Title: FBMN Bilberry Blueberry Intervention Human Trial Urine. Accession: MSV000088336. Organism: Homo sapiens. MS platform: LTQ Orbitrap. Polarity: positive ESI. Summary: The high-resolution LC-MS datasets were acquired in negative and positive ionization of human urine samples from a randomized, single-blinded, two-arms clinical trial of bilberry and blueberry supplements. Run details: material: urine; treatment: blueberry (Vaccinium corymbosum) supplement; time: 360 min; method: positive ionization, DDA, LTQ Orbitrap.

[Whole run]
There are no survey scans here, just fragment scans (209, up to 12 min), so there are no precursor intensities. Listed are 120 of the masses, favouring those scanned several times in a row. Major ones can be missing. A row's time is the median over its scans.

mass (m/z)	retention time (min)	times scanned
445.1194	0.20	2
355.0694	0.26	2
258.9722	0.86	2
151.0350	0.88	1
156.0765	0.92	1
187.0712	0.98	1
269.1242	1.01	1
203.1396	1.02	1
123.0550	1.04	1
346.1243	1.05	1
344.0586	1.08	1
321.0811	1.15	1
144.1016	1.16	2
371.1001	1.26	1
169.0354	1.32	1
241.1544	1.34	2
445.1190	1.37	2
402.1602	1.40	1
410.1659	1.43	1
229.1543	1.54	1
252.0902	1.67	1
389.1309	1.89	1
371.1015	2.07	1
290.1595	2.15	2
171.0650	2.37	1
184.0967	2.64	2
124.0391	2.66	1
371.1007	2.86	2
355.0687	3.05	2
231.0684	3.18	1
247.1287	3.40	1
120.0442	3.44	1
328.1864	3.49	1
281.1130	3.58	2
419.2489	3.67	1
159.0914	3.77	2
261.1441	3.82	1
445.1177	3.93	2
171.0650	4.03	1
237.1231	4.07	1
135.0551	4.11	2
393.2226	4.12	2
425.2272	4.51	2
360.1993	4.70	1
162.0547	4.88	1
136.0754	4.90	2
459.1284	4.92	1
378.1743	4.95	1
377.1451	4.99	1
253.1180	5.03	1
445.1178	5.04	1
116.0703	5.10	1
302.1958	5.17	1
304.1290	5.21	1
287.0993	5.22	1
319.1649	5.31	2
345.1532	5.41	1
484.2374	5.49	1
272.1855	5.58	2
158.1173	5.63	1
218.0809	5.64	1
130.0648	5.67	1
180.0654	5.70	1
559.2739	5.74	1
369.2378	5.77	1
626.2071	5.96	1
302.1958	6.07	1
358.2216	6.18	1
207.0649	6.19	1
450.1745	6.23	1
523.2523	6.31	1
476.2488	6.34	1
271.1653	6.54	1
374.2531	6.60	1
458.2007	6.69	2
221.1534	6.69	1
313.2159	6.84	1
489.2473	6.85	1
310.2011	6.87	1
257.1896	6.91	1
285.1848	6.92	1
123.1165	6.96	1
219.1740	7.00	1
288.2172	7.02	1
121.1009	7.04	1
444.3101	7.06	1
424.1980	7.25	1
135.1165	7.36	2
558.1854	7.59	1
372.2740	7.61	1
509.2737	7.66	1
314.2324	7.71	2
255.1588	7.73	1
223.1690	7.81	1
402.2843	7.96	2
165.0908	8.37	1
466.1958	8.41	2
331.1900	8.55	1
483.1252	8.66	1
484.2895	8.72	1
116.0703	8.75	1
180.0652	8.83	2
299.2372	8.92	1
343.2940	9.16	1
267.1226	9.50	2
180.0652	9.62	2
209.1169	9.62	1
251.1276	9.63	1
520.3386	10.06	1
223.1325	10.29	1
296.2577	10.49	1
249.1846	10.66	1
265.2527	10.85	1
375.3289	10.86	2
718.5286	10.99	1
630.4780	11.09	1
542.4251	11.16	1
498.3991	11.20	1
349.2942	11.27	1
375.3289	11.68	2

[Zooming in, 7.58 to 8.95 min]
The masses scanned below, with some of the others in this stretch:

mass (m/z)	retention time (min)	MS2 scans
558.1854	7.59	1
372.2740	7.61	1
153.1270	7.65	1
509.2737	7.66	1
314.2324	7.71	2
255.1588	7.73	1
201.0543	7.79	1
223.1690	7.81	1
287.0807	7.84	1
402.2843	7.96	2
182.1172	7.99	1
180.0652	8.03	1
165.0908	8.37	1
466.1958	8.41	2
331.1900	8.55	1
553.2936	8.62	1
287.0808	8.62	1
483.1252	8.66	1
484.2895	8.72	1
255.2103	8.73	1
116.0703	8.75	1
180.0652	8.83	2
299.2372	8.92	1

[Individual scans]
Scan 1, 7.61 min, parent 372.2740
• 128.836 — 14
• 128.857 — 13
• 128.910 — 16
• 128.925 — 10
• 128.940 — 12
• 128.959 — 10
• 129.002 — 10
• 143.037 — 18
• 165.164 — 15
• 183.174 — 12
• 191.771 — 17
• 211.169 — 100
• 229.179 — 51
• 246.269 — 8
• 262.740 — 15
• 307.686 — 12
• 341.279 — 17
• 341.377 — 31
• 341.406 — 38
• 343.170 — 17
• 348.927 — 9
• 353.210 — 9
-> Ion formula probably C20H38NO5+. Much of the strong signal is not assigned to this ion.

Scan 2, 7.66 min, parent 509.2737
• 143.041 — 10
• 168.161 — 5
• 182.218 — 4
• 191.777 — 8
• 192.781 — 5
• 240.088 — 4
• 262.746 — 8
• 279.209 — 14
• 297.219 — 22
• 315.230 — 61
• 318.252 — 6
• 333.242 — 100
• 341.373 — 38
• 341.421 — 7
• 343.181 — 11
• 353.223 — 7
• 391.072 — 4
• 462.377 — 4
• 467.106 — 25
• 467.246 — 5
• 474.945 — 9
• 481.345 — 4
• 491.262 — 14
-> Likely formula C27H40O9 ([M+H]+, ion C27H41O9+). A better scan would help confirm this. (p = 0.76).
Assigned peaks:
  315.230: C21H31O2+ (loss of C6H10O7)
  333.242: C21H33O3+ (loss of C6H8O6)
  491.262: C27H39O8+ (loss of H2O)

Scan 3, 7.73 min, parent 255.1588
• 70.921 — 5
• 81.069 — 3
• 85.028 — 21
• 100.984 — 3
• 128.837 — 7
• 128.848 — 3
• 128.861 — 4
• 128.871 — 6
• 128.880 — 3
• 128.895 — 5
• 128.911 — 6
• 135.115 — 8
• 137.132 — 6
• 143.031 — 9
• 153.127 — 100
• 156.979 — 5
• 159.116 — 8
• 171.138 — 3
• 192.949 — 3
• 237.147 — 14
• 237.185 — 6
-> Ion formula probably C14H23O4+. A better scan would help confirm this. (p = 0.88).
Assigned peaks:
  85.028: C4H5O2+ (loss of C10H18O2)
  137.132: C10H17+ (loss of C4H6O4)
  153.127: C10H17O+ (loss of C4H6O3)
  159.116: C12H15+
  237.147: C14H21O3+ (loss of H2O)

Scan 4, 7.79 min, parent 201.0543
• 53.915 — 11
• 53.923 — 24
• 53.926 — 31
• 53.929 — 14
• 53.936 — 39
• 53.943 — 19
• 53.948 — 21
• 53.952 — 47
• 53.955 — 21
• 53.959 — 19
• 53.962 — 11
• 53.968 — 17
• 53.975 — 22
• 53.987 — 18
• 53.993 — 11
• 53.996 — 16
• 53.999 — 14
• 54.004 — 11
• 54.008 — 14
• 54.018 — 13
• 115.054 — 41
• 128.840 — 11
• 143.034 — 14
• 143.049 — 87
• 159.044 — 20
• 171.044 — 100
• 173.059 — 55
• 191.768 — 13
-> The ion is C12H9O3+. Much of the strong signal is not assigned to this ion.

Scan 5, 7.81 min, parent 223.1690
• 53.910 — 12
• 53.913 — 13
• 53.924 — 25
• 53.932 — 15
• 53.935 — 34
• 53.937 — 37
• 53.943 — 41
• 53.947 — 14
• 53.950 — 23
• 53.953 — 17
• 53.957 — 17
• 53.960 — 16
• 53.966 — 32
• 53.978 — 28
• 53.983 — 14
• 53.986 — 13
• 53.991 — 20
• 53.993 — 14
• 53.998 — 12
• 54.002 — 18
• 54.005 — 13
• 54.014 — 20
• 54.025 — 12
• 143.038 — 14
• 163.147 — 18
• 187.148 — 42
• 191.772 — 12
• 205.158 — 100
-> The ion is C14H23O2+. A better scan would help confirm this. Much of the strong signal is not assigned to this ion.

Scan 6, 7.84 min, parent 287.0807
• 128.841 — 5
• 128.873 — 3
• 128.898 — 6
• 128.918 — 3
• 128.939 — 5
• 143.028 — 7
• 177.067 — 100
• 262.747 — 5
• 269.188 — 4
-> Tentatively CCC1(COP(C)(=O)OC)COP(C)(=O)OC1 (C9H20O6P2, [M+H]+). A better scan would help confirm this. (p = 0.66).
Ranked candidates for C9H20O6P2 [M+H]+:
  CCC1(COP(C)(=O)OC)COP(C)(=O)OC1 66%
  none of these 34%
Assigned peaks:
  177.067: C7H14O3P+ (loss of C2H7O3P)

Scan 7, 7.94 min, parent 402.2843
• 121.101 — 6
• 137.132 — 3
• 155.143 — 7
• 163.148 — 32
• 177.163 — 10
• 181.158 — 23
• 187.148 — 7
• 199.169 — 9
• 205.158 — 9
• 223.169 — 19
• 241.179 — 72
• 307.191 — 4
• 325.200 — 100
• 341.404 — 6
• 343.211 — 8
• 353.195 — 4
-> The ion is C21H40NO6+. (p = 1.00).
Assigned peaks:
  121.101: C9H13+
  155.143: C10H19O+
  163.148: C12H19+
  177.163: C13H21+
  181.158: C12H21O+
  187.148: C14H19+
  199.169: C12H23O2+
  205.158: C14H21O+
  223.169: C14H23O2+ (loss of C7H17NO4)
  241.179: C14H25O3+ (loss of C7H15NO3)
  307.191: C18H27O4+
  325.200: C18H29O5+
  343.211: C18H31O6+ (loss of C3H9N)

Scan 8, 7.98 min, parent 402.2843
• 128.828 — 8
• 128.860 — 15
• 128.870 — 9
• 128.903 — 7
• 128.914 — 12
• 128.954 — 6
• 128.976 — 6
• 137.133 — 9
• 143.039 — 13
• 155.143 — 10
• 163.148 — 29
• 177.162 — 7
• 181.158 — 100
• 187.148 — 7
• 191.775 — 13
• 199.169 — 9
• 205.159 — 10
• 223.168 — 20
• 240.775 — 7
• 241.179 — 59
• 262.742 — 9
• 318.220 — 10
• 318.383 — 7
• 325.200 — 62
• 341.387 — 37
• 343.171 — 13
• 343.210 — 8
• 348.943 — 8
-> Ion formula probably C21H40NO6+. (p = 0.84).
Assigned peaks:
  137.133: C10H17+
  155.143: C10H19O+
  163.148: C12H19+
  181.158: C12H21O+
  187.148: C14H19+
  199.169: C12H23O2+
  223.168: C14H23O2+ (loss of C7H17NO4)
  241.179: C14H25O3+ (loss of C7H15NO3)
  325.200: C18H29O5+
  343.210: C18H31O6+ (loss of C3H9N)

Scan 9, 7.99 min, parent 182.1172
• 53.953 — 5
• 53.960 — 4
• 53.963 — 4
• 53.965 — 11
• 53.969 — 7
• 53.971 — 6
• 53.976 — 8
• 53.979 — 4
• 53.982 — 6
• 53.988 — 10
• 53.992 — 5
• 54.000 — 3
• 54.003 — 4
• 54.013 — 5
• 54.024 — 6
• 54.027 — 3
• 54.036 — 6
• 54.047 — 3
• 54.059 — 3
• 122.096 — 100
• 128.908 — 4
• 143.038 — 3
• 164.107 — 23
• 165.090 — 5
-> Likely formula C10H15NO2 ([M+H]+, ion C10H16NO2+). (p = 0.84).
Assigned peaks:
  122.096: C8H12N+ (loss of C2H4O2)
  164.107: C10H14NO+ (loss of H2O)
  165.090: C10H13O2+ (loss of NH3)

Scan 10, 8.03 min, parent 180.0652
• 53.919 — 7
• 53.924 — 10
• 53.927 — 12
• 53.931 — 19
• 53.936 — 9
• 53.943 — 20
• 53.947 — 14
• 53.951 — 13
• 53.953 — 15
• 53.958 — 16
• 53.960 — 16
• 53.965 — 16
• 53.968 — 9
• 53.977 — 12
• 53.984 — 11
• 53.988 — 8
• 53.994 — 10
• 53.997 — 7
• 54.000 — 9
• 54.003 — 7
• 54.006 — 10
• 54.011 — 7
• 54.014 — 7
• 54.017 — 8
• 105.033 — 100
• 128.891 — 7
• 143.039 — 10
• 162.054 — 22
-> [M+H]+ of C9H9NO3; a weak lead is Hippuric acid, O=C(O)CNC(=O)c1ccccc1 or something close to it. Much of the strong signal is not assigned to this ion.

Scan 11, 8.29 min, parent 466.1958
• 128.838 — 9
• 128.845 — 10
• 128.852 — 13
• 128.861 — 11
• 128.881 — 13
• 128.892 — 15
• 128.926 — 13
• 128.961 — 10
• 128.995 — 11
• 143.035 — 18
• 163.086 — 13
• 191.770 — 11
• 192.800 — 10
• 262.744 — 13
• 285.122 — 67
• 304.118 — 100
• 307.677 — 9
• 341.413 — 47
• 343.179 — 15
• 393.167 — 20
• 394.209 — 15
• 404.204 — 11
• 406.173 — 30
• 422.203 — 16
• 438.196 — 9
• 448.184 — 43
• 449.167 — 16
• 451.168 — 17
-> Ion formula probably C25H28N3O6+. A better scan would help confirm this.

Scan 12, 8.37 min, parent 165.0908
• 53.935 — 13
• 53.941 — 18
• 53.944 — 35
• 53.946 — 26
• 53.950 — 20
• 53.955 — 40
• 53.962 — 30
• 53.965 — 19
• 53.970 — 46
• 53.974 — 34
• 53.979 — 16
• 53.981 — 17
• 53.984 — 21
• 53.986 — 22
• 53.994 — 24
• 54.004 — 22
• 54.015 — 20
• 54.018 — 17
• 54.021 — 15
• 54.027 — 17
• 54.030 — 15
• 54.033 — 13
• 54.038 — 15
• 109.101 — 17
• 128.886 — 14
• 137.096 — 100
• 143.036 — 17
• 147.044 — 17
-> Likely formula C10H12O2 ([M+H]+, ion C10H13O2+). Much of the strong signal is not assigned to this ion.

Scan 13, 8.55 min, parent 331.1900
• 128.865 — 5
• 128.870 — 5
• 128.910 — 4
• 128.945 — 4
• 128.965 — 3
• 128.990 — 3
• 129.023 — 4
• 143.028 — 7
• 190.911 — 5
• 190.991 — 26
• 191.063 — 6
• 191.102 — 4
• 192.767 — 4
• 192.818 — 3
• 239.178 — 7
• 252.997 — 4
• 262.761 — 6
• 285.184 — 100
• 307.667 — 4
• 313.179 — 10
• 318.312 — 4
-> Likely formula C20H26O4 ([M+H]+, ion C20H27O4+). (p = 0.89).
Ranked candidates for C20H26O4 [M+H]+:
  Carnosol, CC(C)c1cc2c(c(O)c1O)C13CCCC(C)(C)C1CC2OC3=O 25%
  none of these 75%
Assigned peaks:
  285.184: C19H25O2+ (loss of CH2O2)
  313.179: C20H25O3+ (loss of H2O)

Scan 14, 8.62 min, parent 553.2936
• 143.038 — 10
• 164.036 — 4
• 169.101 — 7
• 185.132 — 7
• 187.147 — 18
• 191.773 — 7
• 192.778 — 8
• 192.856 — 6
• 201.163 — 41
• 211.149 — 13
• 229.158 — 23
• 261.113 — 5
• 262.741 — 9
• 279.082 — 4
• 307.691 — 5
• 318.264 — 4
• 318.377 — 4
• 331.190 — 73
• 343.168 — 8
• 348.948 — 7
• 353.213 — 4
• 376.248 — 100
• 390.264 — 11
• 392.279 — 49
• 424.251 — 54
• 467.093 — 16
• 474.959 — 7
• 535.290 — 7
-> Ion formula probably C28H45N2O7S+. (p = 0.58).
Assigned peaks:
  169.101: C13H13+
  185.132: C14H17+
  187.147: C14H19+
  201.163: C15H21+
  229.158: C16H21O+
  279.082: C18H15OS+
  331.190: C20H27O4+
  343.168: C16H27N2O4S+
  376.248: C22H34NO4+ (loss of C6H11NO3S)
  390.264: C23H36NO4+ (loss of C5H9NO3S)
  392.279: C23H38NO4+ (loss of C5H7NO3S)
  424.251: C23H38NO4S+ (loss of C5H7NO3)

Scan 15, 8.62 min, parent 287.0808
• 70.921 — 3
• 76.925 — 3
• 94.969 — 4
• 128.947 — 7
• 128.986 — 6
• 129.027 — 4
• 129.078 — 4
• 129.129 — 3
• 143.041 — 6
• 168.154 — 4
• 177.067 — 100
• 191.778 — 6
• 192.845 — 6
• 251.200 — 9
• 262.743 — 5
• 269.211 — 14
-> Tentatively CCC1(COP(C)(=O)OC)COP(C)(=O)OC1 (C9H20O6P2, [M+H]+). A better scan would help confirm this. (p = 0.66).
Ranked candidates for C9H20O6P2 [M+H]+:
  CCC1(COP(C)(=O)OC)COP(C)(=O)OC1 66%
  none of these 34%
Assigned peaks:
  128.986: CH7O3P2+ (loss of C8H14O3)
  177.067: C7H14O3P+ (loss of C2H7O3P)

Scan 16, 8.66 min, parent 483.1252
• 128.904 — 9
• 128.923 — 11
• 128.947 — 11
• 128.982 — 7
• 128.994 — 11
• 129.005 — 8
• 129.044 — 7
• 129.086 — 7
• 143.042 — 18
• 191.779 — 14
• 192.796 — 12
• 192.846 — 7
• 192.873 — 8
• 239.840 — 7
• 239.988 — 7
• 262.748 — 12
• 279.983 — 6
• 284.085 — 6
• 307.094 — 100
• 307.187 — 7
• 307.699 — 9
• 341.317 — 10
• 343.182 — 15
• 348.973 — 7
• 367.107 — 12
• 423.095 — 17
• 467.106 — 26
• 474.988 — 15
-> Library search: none. Formula: undetermined. Losses from the precursor: C6H8O6 to 307.094.

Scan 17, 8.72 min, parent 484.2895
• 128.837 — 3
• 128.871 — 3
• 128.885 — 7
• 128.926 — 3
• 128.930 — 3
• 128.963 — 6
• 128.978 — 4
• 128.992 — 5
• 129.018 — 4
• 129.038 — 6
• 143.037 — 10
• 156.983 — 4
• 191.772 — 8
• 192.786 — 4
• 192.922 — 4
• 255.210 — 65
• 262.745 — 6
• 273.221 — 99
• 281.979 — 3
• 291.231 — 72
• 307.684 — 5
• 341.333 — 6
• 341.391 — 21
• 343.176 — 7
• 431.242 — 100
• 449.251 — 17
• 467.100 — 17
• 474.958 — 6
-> [M+NH4]+ of C25H38O8; a weak lead is Androsterone glucuronide, CC12CCC3C(CCC4CC(OC5OC(C(=O)O)C(O)C(O)C5O)CCC43C)C1CCC2=O or something close to it. (p = 0.53).
Assigned peaks:
  255.210: C19H27+
  273.221: C19H29O+
  291.231: C19H31O2+ (loss of C6H11NO6)
  431.242: C25H35O6+ (loss of 2 H2O + NH3)
  449.251: C25H37O7+ (loss of H2O + NH3)

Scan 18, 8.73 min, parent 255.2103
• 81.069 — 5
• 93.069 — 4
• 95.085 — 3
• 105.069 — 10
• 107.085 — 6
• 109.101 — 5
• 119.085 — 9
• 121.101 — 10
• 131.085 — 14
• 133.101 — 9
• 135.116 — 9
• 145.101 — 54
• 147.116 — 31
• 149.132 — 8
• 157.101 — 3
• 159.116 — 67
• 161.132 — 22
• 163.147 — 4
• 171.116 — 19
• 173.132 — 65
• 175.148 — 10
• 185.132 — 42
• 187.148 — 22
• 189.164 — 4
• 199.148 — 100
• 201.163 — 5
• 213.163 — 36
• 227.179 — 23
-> The ion is C19H27+. May be an in-source fragment. (p = 1.00).
Assigned peaks:
  81.069: C6H9+ (loss of C13H18)
  105.069: C8H9+ (loss of C11H18)
  107.085: C8H11+ (loss of C11H16)
  109.101: C8H13+ (loss of C11H14)
  119.085: C9H11+ (loss of C10H16)
  121.101: C9H13+ (loss of C10H14)
  131.085: C10H11+ (loss of C9H16)
  133.101: C10H13+ (loss of C9H14)
  135.116: C10H15+ (loss of C9H12)
  145.101: C11H13+ (loss of C8H14)
  147.116: C11H15+ (loss of C8H12)
  149.132: C11H17+ (loss of C8H10)
  159.116: C12H15+ (loss of C7H12)
  161.132: C12H17+ (loss of C7H10)
  171.116: C13H15+ (loss of C6H12)
  173.132: C13H17+ (loss of C6H10)
  175.148: C13H19+ (loss of C6H8)
  185.132: C14H17+ (loss of C5H10)
  187.148: C14H19+ (loss of C5H8)
  189.164: C14H21+ (loss of C5H6)
  199.148: C15H19+ (loss of C4H8)
  201.163: C15H21+ (loss of C4H6)
  213.163: C16H21+ (loss of C3H6)
  227.179: C17H23+ (loss of C2H4)

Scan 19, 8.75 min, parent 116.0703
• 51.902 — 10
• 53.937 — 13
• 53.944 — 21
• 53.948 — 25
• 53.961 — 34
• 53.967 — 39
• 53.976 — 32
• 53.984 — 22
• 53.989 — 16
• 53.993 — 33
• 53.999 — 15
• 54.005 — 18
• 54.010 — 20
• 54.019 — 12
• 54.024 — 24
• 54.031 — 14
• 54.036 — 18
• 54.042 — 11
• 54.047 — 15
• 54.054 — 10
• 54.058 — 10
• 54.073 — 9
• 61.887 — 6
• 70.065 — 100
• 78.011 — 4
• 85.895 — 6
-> Likely formula C5H9NO2 ([M+H]+, ion C5H10NO2+). Much of the strong signal is not assigned to this ion.

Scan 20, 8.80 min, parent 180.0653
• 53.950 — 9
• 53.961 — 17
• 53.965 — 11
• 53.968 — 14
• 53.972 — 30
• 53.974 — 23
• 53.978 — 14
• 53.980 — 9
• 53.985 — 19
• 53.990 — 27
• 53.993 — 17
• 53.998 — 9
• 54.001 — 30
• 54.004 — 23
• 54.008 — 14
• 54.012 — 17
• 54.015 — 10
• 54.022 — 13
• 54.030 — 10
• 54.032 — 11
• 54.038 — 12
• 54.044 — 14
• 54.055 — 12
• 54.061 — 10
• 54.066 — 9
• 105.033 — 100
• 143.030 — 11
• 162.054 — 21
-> The ion is C9H10NO3+. A better scan would help confirm this. Much of the strong signal is not assigned to this ion.

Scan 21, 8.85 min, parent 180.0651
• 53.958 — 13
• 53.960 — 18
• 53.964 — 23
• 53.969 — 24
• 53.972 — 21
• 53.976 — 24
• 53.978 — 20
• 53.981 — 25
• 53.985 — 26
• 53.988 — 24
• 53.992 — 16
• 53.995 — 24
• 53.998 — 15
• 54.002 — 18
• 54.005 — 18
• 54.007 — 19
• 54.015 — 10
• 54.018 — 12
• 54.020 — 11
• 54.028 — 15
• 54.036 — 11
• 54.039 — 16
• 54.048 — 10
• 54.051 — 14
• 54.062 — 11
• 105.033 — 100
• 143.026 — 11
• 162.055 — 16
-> The ion is C9H10NO3+. A better scan would help confirm this. Much of the strong signal is not assigned to this ion.

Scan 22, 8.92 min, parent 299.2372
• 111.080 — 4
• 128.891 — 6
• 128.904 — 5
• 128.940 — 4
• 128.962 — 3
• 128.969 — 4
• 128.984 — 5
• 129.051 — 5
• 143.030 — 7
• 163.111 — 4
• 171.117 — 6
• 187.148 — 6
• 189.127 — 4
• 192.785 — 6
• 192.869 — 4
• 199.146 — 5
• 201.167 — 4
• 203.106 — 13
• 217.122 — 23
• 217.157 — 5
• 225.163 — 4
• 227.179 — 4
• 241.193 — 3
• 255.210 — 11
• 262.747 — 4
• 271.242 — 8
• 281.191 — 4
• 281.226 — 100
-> Ion formula probably C21H31O+. (p = 0.73).
Assigned peaks:
  163.111: C11H15O+ (loss of C10H16)
  171.117: C13H15+ (loss of C8H16O)
  187.148: C14H19+ (loss of C7H12O)
  217.157: C15H21O+ (loss of C6H10)
  225.163: C17H21+ (loss of C4H10O)
  255.210: C19H27+ (loss of C2H4O)
  271.242: C20H31+ (loss of CO)
  281.226: C21H29+ (loss of H2O)

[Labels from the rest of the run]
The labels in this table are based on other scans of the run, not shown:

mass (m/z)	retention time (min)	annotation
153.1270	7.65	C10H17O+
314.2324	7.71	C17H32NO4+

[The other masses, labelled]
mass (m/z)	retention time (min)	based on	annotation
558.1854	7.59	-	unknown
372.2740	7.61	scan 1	tentatively C20H38NO5+ (the spectrum may be mixed)
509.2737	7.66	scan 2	probably C27H40O9 [M+H]+
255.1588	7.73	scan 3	tentatively C14H23O4+
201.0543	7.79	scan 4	probably C12H9O3+ (the spectrum may be mixed)
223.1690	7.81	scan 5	probably C14H23O2+ (the spectrum may be mixed)
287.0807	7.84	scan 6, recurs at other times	tentatively CCC1(COP(C)(=O)OC)COP(C)(=O)OC1, C9H20O6P2 [M+H]+, usually a lab contaminant (perhaps background, or a peak's tail)
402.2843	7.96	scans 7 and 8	C21H40NO6+
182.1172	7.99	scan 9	probably C10H15NO2 [M+H]+
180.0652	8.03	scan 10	tentatively Hippuric acid or an isomer, C9H9NO3 [M+H]+ (the spectrum may be mixed)
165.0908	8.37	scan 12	probably C10H12O2 [M+H]+ (the spectrum may be mixed)
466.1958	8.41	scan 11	tentatively C25H28N3O6+
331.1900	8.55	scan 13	probably C20H26O4 [M+H]+
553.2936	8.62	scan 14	tentatively C28H45N2O7S+
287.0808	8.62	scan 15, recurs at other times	tentatively CCC1(COP(C)(=O)OC)COP(C)(=O)OC1, C9H20O6P2 [M+H]+, usually a lab contaminant (perhaps background, or a peak's tail)
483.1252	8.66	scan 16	unknown
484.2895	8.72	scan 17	tentatively Androsterone glucuronide or an isomer, C25H38O8 [M+NH4]+
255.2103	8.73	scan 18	C19H27+
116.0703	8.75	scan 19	probably C5H9NO2 [M+H]+ (the spectrum may be mixed)
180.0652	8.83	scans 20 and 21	probably C9H10NO3+ (the spectrum may be mixed)
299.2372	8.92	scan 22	tentatively C21H31O+